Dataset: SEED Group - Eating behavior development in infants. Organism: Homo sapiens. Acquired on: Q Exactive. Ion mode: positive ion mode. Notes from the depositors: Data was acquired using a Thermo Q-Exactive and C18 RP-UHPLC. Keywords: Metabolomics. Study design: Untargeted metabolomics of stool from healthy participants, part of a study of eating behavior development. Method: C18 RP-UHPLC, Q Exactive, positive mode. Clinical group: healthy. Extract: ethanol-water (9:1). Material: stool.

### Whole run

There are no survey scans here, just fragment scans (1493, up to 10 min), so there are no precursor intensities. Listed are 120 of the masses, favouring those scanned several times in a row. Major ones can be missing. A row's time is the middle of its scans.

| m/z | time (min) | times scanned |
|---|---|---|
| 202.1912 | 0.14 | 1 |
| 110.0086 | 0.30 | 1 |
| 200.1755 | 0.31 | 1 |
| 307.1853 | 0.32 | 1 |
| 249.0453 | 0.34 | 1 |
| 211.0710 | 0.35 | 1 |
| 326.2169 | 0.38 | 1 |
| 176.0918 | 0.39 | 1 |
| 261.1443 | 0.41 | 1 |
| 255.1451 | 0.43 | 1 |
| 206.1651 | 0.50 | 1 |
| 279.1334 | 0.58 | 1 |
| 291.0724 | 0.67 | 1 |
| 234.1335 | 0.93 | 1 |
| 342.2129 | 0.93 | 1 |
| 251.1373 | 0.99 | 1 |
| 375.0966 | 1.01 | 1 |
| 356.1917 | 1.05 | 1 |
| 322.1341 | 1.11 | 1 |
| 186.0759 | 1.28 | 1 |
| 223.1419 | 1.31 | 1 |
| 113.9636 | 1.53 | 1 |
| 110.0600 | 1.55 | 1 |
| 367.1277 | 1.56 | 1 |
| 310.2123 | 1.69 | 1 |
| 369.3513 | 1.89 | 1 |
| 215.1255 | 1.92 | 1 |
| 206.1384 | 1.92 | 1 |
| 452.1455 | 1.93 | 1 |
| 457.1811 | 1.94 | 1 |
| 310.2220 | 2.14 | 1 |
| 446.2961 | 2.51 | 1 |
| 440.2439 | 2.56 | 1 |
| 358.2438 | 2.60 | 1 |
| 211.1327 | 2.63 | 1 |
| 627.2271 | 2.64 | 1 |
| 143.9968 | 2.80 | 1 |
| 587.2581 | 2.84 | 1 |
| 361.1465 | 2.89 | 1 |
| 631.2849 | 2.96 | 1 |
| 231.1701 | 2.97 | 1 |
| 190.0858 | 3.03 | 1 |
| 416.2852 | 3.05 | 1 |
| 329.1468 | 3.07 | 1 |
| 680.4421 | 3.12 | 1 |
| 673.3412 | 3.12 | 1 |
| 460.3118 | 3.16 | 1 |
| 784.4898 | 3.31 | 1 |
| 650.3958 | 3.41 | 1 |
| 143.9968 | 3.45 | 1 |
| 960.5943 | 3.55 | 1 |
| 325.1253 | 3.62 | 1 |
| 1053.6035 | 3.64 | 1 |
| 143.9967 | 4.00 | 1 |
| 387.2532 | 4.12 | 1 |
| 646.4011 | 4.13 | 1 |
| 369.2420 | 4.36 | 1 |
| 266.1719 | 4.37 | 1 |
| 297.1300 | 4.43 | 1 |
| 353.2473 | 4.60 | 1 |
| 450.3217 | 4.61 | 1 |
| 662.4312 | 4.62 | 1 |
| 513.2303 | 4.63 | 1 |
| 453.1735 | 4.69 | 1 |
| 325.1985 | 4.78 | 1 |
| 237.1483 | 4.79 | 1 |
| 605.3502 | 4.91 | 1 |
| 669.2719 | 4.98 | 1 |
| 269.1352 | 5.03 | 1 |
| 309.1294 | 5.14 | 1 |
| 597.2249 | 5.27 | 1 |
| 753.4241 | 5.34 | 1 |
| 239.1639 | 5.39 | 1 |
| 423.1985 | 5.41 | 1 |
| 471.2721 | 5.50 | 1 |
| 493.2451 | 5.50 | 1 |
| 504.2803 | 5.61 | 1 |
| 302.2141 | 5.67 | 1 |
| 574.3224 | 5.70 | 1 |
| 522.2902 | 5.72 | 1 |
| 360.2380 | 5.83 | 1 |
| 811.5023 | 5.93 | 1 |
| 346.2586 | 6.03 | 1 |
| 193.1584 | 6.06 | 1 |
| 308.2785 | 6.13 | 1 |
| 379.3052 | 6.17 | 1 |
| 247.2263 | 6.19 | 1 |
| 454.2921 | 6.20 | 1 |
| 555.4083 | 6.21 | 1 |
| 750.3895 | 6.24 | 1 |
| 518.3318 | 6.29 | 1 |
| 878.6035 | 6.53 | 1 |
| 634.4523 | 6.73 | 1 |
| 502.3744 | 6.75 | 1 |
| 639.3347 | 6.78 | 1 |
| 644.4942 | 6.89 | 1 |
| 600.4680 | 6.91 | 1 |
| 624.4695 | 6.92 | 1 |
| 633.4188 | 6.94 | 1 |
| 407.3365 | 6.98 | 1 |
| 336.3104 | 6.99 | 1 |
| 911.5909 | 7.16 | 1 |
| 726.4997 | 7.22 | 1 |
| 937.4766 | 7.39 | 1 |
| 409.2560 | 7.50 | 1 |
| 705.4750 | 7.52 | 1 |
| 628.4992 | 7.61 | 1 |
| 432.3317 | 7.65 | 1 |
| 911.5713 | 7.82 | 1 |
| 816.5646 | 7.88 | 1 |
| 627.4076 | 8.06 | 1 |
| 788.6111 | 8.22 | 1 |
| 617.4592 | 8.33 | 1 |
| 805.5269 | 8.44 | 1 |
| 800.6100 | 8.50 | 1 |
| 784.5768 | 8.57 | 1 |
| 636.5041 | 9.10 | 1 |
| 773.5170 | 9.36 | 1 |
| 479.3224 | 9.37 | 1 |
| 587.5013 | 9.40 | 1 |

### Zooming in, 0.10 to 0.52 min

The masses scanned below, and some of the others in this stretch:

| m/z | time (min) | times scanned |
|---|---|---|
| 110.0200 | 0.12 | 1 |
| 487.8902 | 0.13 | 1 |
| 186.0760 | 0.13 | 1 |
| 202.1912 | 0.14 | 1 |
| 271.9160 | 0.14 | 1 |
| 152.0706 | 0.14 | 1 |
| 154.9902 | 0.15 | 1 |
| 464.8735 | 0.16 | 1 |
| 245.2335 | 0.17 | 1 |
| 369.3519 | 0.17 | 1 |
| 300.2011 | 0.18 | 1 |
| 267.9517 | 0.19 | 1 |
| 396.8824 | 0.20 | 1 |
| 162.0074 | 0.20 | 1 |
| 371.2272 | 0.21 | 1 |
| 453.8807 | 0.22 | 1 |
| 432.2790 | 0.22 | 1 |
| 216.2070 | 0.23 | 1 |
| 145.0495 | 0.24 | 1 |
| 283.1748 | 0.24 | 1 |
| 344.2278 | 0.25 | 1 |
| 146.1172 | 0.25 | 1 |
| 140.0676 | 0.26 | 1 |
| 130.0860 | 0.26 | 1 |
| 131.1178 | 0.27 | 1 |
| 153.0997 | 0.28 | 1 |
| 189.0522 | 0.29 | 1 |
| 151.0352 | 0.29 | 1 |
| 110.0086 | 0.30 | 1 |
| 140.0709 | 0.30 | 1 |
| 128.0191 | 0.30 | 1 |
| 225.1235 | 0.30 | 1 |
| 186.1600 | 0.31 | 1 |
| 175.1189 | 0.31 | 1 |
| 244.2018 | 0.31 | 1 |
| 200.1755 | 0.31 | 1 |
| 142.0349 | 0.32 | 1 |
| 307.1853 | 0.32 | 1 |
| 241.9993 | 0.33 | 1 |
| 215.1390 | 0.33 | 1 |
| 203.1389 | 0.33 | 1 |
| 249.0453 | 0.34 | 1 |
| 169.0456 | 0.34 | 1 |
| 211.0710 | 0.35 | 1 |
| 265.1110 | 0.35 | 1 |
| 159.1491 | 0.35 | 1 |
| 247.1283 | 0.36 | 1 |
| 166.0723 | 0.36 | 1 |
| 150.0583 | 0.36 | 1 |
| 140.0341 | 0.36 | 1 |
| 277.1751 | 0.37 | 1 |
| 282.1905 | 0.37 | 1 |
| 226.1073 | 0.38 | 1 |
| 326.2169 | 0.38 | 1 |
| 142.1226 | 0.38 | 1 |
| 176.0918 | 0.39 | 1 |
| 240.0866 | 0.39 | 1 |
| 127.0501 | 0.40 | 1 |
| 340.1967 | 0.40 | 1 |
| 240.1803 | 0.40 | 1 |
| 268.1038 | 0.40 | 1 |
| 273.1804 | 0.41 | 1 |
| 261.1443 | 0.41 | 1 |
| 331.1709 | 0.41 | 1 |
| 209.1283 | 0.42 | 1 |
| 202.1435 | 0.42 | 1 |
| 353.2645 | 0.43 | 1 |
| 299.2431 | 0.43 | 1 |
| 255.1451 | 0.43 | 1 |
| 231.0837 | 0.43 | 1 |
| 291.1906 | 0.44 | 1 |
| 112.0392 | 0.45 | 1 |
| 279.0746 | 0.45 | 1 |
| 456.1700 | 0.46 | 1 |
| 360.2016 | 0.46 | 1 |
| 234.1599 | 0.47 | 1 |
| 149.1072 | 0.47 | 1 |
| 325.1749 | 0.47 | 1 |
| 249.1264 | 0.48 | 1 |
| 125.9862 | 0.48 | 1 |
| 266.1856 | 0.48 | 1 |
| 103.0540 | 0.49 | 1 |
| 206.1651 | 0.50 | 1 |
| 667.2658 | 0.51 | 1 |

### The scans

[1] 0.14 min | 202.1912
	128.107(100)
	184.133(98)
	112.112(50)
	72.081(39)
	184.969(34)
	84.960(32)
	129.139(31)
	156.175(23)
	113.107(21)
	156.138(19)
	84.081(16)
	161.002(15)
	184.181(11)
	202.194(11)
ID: Ion C10H24N3O+, likely [M+H]+ of C10H23N3O; structure open.
Candidates for C10H23N3O [M+H]+, with the chance of each: N-[4-(4-aminobutylamino)butyl]acetamide, CC(=O)NCCCCNCCCCN (0.07); CCC(=O)NCCCCNCCCN (in silico) (0.04); something else (0.89)
Peaks: 72.081 C4H10N+; 84.081 C5H10N+; 112.112 C7H14N+; 113.107 C6H13N2+; 128.107 C7H14NO+; 129.139 C7H17N2+; 156.138 C9H18NO+; 184.181 C10H22N3+; 202.194 precursor

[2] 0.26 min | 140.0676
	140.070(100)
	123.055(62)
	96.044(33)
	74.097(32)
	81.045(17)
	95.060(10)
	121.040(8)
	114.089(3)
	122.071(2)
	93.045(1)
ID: By mass alone: 96.044 C5H6NO+, 95.060 C5H7N2+, 81.045 C4H5N2+.

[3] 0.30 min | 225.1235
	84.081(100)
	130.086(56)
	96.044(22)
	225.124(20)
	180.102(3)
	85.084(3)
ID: Ion formula C11H17N2O3+; adduct and structure open.
Peaks: 84.081 C5H10N+; 96.044 C5H6NO+; 130.086 C6H12NO2+; 225.124 precursor

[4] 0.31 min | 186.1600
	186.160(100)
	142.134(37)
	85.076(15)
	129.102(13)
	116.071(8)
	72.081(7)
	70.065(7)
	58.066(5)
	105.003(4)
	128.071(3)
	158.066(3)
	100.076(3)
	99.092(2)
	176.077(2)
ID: Ion C9H20N3O+, likely [M+H]+ of C9H19N3O; structure open.
Peaks: 58.066 C3H8N+; 70.065 C4H8N+; 72.081 C4H10N+; 85.076 C4H9N2+; 99.092 C5H11N2+; 100.076 C5H10NO+; 129.102 C6H13N2O+; 142.134 C7H16N3+; 186.160 precursor

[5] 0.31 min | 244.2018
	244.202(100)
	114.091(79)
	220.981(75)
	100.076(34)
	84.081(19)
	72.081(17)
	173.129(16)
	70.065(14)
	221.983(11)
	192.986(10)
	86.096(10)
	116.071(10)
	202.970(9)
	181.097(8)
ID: Tentative composition C12H26N3O2+.
Peaks: 70.065 C4H8N+; 72.081 C4H10N+; 84.081 C5H10N+; 86.096 C5H12N+; 100.076 C5H10NO+; 114.091 C6H12NO+; 116.071 C5H10NO2+; 173.129 C8H17N2O2+; 244.202 precursor

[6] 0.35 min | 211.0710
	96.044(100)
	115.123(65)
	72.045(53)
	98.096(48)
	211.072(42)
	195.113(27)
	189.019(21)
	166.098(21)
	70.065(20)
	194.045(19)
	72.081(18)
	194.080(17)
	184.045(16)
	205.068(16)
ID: Ion formula C9H11N2O4+; adduct and structure open. Possibly formed in the source.

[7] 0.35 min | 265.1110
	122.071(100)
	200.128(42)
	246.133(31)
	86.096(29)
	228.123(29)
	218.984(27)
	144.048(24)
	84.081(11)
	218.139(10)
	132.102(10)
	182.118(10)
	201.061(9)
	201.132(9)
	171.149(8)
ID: Ion formula C12H17N4OS+; adduct and structure open. Class: Diazines. A better scan would help confirm this.
Peaks: 84.081 C5H10N+; 86.096 C5H12N+; 122.071 C6H8N3+; 144.048 C6H10NOS+

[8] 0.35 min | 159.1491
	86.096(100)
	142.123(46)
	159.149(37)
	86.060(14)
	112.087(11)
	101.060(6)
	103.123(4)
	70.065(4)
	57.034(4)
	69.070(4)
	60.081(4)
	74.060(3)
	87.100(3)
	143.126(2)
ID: [M+H]+, C8H18N2O, CCC(=O)NCCCCCN, C3:0 Cadaverine [level 2].
Peaks: 57.034 C3H5O+; 60.081 C3H10N+; 69.070 C5H9+; 74.060 C3H8NO+; 86.060 C4H8NO+; 86.096 C5H12N+; 103.123 C5H15N2+; 142.123 C8H16NO+; 159.149 precursor

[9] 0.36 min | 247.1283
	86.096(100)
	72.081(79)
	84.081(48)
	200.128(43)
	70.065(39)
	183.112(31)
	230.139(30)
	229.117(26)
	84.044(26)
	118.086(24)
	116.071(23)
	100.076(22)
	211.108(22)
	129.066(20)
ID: Tentatively aspartylleucine, CC(C)CC(NC(=O)C(N)CC(=O)O)C(=O)O or a related isomer (C10H18N2O5, [M+H]+).
Peaks: 70.065 C4H8N+; 72.081 C4H10N+; 84.044 C4H6NO+; 84.081 C5H10N+; 86.096 C5H12N+; 100.076 C5H10NO+; 116.071 C5H10NO2+; 118.086 C5H12NO2+; 129.066 C5H9N2O2+; 183.112 C9H15N2O2+; 211.108 C10H15N2O3+

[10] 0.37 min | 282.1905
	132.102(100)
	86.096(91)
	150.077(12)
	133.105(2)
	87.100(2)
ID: Ion C12H28NO6+, likely [M+H]+ of C12H27NO6; structure open.
Candidates for C12H27NO6 [M+H]+, with the chance of each: OCCOCCOCCOCCN(CCO)CCO (0.19); OCCOCCNCCOCCOCCOCCO (0.07); something else (0.74)
Peaks: 86.096 C5H12N+; 132.102 C6H14NO2+

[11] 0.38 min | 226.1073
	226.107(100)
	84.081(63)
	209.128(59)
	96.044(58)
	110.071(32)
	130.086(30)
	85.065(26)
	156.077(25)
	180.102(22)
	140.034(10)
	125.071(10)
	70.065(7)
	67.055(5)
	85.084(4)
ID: Ion C11H16NO4+, likely [M+H]+ of C11H15NO4; structure open.
Peaks: 67.055 C5H7+; 70.065 C4H8N+; 84.081 C5H10N+; 85.065 C5H9O+; 96.044 C5H6NO+; 130.086 C6H12NO2+; 140.034 C6H6NO3+; 180.102 C10H14NO2+; 226.107 precursor

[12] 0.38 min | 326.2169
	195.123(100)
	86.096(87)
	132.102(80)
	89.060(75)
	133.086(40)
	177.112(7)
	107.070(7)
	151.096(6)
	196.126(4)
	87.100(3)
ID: Tentative composition C14H32NO7+. This ion alone may not settle the call.
Peaks: 86.096 C5H12N+; 89.060 C4H9O2+; 107.070 C4H11O3+; 132.102 C6H14NO2+; 151.096 C6H15O4+; 177.112 C8H17O4+; 195.123 C8H19O5+

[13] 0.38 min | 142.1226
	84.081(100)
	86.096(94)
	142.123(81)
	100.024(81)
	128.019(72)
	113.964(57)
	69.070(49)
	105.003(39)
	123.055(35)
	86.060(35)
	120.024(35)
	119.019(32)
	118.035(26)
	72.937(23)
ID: Appears at about the same time as scan 8, and together they fit one molecule, C8H18N2O, as [M+H]+ there and [M+H-NH3]+ here. That would make the ion C8H16NO+.

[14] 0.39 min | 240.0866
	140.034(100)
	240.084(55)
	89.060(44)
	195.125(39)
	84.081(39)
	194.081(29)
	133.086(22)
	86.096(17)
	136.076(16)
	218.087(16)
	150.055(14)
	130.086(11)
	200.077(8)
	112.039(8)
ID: Losses from the precursor: CH2O2 to 194.081. By mass alone: 140.034 C6H6NO3+, 136.076 C8H10NO+, 130.086 C6H12NO2+, 112.039 C5H6NO2+, 89.060 C4H9O2+, 86.096 C5H12N+, 84.081 C5H10N+. Often a marker: 136.076 (tyrosine immonium), 89.060 (polyethylene glycol unit), 86.096 (leucine or isoleucine immonium); isomers are possible.

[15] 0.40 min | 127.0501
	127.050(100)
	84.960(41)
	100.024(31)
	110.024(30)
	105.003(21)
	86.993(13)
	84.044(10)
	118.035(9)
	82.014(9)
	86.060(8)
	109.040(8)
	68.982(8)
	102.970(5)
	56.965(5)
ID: Likely Thymine, Cc1cnc(O)nc1O (C5H6N2O2, [M+H]+).

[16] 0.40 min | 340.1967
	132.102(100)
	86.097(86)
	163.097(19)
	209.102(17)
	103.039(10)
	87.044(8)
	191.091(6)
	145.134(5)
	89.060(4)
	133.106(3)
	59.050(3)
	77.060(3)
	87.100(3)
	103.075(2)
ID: Tentative composition C14H30NO8+.
Peaks: 86.097 C5H12N+; 87.044 C4H7O2+; 103.039 C4H7O3+; 132.102 C6H14NO2+; 163.097 C7H15O4+; 191.091 C8H15O5+; 209.102 C8H17O6+

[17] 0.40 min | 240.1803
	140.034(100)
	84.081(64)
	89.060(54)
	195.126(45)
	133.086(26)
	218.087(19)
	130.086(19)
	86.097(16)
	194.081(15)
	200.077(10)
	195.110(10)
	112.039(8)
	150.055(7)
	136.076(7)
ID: Ion formula C10H26NO5+; adduct and structure open. A better scan would help confirm this. Some main peaks are unassigned, so the spectrum may be mixed.

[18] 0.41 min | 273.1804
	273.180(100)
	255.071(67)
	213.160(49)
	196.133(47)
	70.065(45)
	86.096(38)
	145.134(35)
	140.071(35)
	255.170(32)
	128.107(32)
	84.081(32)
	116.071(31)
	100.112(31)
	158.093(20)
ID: Ion C13H25N2O4+, likely [M+H]+ of C13H24N2O4; structure open.
Peaks: 70.065 C4H8N+; 84.081 C5H10N+; 86.096 C5H12N+; 100.112 C6H14N+; 116.071 C5H10NO2+; 128.107 C7H14NO+; 140.071 C7H10NO2+; 145.134 C7H17N2O+; 196.133 C11H18NO2+; 213.160 C11H21N2O2+; 255.170 C13H23N2O3+; 273.180 precursor

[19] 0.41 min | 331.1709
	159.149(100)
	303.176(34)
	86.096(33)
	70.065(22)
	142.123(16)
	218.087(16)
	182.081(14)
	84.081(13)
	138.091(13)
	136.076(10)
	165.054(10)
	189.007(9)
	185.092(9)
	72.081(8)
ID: Losses from the precursor: CO to 303.176. By mass alone: 86.096 C5H12N+, 84.081 C5H10N+, 72.081 C4H10N+, 70.065 C4H8N+. Often a marker: 86.096 (leucine or isoleucine immonium), 70.065 (proline immonium); isomers are possible.

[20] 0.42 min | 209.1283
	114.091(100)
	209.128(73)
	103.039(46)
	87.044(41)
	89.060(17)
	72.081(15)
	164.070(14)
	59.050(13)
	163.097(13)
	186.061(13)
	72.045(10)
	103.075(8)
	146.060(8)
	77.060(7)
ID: Tentative composition C11H17N2O2+.
Peaks: 59.050 C3H7O+; 72.045 C3H6NO+; 72.081 C4H10N+; 77.060 C3H9O2+; 87.044 C4H7O2+; 103.075 C5H11O2+; 114.091 C6H12NO+; 146.060 C9H8NO+; 164.070 C9H10NO2+; 209.128 precursor

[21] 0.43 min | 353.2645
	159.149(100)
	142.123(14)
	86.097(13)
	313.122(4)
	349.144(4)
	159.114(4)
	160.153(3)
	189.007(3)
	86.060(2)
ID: By mass alone: 159.149 C8H19N2O+, 142.123 C8H16NO+, 86.097 C5H12N+. Formula candidates: C16H37N2O6+, score 0.19.

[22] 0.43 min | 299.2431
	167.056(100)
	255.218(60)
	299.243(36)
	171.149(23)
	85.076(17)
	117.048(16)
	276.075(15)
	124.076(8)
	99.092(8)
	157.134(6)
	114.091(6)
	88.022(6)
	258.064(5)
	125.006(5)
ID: By mass alone: 171.149 C9H19N2O+, 157.134 C8H17N2O+, 124.076 C7H10NO+, 114.091 C6H12NO+, 99.092 C5H11N2+, 85.076 C4H9N2+.

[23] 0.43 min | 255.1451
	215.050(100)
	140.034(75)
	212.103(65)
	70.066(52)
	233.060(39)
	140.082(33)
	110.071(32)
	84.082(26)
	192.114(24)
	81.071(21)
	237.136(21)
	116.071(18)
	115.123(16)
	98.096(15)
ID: Tentative composition C11H19N4O3+.
Candidates for C11H18N4O3 [M+H]+, with the chance of each: Argpyrimidine, Cc1nc(NCCCC(N)C(=O)O)nc(C)c1O (0.43); NC(=O)CN1CCC(NC(=O)C2CCCN2)C1=O (0.04); something else (0.53)
Peaks: 98.096 C6H12N+; 110.071 C5H8N3+; 115.123 C6H15N2+; 116.071 C5H10NO2+; 140.034 C6H6NO3+; 140.082 C6H10N3O+; 192.114 C10H14N3O+; 212.103 C9H14N3O3+

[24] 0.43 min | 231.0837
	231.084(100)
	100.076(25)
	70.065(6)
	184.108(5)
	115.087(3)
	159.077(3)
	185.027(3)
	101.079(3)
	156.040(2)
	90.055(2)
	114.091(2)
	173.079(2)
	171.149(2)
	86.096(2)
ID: By mass alone: 159.077 C6H11N2O3+, 115.087 C5H11N2O+, 100.076 C5H10NO+, 90.055 C3H8NO2+, 70.065 C4H8N+. Often a marker: 70.065 (proline immonium); isomers are possible. Formula candidates: C6H11N6O4+, score 0.19.

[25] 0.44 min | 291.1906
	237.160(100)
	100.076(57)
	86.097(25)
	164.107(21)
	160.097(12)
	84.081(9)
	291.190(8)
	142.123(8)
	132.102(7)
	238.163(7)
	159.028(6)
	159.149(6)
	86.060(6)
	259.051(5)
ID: Ion C13H27N2O5+, likely [M+H]+ of C13H26N2O5; structure open. A better scan would help confirm this.
Peaks: 84.081 C5H10N+; 86.060 C4H8NO+; 86.097 C5H12N+; 100.076 C5H10NO+; 132.102 C6H14NO2+; 142.123 C8H16NO+; 159.028 C6H7O5+; 159.149 C8H19N2O+; 160.097 C7H14NO3+; 164.107 C10H14NO+; 237.160 C13H21N2O2+; 291.190 precursor

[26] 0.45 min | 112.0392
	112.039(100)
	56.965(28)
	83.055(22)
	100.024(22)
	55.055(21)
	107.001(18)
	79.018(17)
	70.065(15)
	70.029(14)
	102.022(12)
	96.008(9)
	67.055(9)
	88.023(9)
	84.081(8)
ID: Ion C5H6NO2+, likely [M+H]+ of C5H5NO2; structure open.

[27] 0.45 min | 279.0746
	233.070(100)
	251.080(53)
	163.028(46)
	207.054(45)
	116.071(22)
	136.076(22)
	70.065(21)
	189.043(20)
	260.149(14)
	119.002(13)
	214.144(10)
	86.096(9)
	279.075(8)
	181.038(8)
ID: Losses from the precursor: CO to 251.080, CH2O2 to 233.070. By mass alone: 136.076 C8H10NO+, 116.071 C5H10NO2+, 86.096 C5H12N+, 70.065 C4H8N+. Often a marker: 136.076 (tyrosine immonium), 70.065 (proline immonium); isomers are possible.

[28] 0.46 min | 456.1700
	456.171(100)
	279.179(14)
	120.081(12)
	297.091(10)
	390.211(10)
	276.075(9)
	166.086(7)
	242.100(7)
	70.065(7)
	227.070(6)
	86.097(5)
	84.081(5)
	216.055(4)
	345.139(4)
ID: Ion C17H30NO13+, likely [M+H]+ of C17H29NO13; structure open. A better scan would help confirm this.
Peaks: 70.065 C4H8N+; 84.081 C5H10N+; 86.097 C5H12N+; 120.081 C8H10N+; 166.086 C9H12NO2+; 227.070 C14H11O3+; 345.139 C12H25O11+; 456.171 precursor

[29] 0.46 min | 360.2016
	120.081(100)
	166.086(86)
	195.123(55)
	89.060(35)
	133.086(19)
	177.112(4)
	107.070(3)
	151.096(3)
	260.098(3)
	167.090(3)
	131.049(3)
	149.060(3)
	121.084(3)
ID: Formula candidates: C17H30NO7+, score 0.84. If C17H30NO7+: assigned ions: 195.123 C8H19O5+, 166.086 C9H12NO2+, 89.060 C4H9O2+.

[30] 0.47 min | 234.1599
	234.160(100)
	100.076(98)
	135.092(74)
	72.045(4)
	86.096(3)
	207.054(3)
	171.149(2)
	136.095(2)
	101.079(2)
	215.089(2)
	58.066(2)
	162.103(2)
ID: Ion C13H20N3O+, likely [M+H]+ of C13H19N3O; structure open.
Peaks: 100.076 C5H10NO+; 135.092 C8H11N2+; 234.160 precursor

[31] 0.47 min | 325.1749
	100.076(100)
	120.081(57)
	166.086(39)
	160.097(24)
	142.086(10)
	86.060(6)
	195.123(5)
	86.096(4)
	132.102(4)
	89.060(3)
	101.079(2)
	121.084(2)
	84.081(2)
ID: Tentative composition C16H25N2O5+. A better scan would help confirm this.
Peaks: 86.060 C4H8NO+; 100.076 C5H10NO+; 120.081 C8H10N+; 142.086 C7H12NO2+; 160.097 C7H14NO3+; 166.086 C9H12NO2+; 195.123 C8H19O5+

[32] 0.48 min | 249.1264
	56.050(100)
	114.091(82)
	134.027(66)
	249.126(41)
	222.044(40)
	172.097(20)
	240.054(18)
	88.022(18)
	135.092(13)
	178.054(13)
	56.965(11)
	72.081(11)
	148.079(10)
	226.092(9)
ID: Ion C10H21N2O3S+, likely [M+H]+ of C10H20N2O3S; structure open.
Peaks: 56.050 C3H6N+; 72.081 C4H10N+; 88.022 C3H6NS+; 114.091 C6H12NO+; 134.027 C4H8NO2S+; 135.092 C8H11N2+; 148.079 C6H14NOS+; 172.097 C8H14NO3+; 178.054 C6H12NO3S+; 249.126 precursor

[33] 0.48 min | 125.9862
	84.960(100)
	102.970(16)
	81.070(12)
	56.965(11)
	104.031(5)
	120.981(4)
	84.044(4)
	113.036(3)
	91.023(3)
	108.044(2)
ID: Reads as calcium adduct ion (CaC3H4NO2+).

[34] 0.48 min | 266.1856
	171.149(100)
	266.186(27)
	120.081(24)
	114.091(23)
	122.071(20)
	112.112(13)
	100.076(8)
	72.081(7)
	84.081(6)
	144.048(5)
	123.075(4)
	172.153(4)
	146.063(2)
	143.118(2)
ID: By mass alone: 171.149 C9H19N2O+, 122.071 C6H8N3+, 120.081 C8H10N+, 114.091 C6H12NO+, 112.112 C7H14N+, 100.076 C5H10NO+, 84.081 C5H10N+, 72.081 C4H10N+. Often a marker: 120.081 (phenylalanine immonium); isomers are possible. Formula candidates: C14H24N3O2+, score 0.27.

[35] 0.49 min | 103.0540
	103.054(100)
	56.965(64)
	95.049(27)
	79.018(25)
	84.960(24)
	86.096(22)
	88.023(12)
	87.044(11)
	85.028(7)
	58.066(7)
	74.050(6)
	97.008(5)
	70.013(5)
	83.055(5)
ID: No confident match or formula.

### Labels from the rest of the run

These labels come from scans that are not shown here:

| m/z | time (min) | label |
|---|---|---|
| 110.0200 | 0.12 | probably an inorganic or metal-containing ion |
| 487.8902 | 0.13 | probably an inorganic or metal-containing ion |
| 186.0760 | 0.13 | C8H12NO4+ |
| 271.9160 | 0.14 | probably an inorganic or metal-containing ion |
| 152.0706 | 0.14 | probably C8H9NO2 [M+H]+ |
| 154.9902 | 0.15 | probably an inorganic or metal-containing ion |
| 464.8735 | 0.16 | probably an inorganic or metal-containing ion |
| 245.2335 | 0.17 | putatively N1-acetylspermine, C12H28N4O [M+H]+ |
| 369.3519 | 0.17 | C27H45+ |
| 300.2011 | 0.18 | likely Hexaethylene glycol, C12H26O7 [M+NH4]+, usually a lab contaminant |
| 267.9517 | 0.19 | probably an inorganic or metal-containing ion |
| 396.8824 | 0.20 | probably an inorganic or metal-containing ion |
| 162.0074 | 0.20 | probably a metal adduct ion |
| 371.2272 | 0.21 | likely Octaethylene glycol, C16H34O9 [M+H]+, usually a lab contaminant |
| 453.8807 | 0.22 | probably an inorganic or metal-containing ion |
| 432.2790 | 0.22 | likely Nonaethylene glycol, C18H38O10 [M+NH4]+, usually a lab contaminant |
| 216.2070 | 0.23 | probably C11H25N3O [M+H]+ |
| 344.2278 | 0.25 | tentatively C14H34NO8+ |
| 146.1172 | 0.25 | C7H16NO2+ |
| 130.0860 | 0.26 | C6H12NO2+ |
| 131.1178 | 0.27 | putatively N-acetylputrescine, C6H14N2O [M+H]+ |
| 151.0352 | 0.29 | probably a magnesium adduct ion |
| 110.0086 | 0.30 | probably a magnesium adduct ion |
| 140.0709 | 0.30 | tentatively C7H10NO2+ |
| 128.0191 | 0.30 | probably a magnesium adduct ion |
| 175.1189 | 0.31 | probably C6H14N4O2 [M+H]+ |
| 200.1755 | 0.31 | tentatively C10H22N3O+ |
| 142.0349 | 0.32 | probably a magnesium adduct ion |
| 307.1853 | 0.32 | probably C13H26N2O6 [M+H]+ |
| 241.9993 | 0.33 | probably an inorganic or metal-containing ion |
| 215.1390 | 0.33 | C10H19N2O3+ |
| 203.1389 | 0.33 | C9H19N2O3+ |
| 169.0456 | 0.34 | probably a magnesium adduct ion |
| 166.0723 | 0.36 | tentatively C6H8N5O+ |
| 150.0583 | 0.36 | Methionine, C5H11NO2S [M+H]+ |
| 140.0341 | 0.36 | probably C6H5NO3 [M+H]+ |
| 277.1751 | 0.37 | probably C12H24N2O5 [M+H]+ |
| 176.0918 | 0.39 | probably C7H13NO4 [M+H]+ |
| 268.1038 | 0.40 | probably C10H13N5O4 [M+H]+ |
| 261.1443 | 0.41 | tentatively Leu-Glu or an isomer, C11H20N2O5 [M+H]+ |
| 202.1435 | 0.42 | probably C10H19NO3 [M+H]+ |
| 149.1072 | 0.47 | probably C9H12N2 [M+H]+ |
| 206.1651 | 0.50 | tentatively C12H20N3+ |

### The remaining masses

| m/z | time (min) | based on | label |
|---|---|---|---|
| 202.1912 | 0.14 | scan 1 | probably C10H23N3O [M+H]+ |
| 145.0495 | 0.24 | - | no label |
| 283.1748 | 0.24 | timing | probably [M+H]+ of the molecule that gives 300.2011 (likely Hexaethylene glycol), usually a lab contaminant |
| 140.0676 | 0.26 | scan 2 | no label |
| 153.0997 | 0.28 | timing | probably [M+Na]+ of the molecule that gives 131.1178 (putatively N-acetylputrescine) |
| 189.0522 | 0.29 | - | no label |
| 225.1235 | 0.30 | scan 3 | C11H17N2O3+ |
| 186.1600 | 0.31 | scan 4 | probably C9H19N3O [M+H]+ |
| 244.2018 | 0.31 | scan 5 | tentatively C12H26N3O2+ |
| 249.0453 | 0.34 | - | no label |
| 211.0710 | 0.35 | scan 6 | probably C9H11N2O4+ |
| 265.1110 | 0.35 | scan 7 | probably C12H17N4OS+ |
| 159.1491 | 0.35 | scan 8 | putatively C3:0 Cadaverine, C8H18N2O [M+H]+ |
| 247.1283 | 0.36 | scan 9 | tentatively aspartylleucine or an isomer, C10H18N2O5 [M+H]+ |
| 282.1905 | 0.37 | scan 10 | probably C12H27NO6 [M+H]+ |
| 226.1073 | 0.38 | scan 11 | probably C11H15NO4 [M+H]+ |
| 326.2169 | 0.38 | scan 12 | tentatively C14H32NO7+ |
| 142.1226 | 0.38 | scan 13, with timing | probably [M+H-NH3]+ of the molecule that gives 159.1491 (putatively C3:0 Cadaverine) |
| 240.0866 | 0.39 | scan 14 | no label |
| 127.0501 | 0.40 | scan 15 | likely Thymine, C5H6N2O2 [M+H]+ |
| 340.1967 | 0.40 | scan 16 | tentatively C14H30NO8+ |
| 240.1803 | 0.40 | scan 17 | probably C10H26NO5+ (the spectrum may be mixed) |
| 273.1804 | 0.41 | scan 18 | probably C13H24N2O4 [M+H]+ |
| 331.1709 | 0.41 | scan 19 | no label |
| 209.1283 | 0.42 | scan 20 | tentatively C11H17N2O2+ |
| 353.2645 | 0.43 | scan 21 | no label |
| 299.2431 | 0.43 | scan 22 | no label |
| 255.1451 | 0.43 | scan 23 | tentatively C11H19N4O3+ |
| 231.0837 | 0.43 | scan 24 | no label |
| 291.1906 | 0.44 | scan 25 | probably C13H26N2O5 [M+H]+ |
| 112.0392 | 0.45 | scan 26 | probably C5H5NO2 [M+H]+ |
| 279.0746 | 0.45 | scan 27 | no label |
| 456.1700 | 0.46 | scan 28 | probably C17H29NO13 [M+H]+ |
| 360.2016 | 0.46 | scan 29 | no label |
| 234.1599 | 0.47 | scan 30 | probably C13H19N3O [M+H]+ |
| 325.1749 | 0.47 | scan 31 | tentatively C16H25N2O5+ |
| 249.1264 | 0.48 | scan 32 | probably C10H20N2O3S [M+H]+ |
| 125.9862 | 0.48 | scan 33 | probably a calcium adduct ion |
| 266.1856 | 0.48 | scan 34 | no label |
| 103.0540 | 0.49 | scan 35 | no label |
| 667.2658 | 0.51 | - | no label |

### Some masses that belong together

- At 0.18 min, 2 masses probably come from one molecule, likely Hexaethylene glycol (C12H26O7), usually a lab contaminant: 300.2011 [M+NH4]+ and 283.1748 [M+H]+.
- At 0.27 min, 2 masses probably come from one molecule, putatively N-acetylputrescine (C6H14N2O): 131.1178 [M+H]+ and 153.0997 [M+Na]+.
- At 0.35 min, 2 masses probably come from one molecule, putatively C3:0 Cadaverine (C8H18N2O): 159.1491 [M+H]+ and 142.1226 [M+H-NH3]+.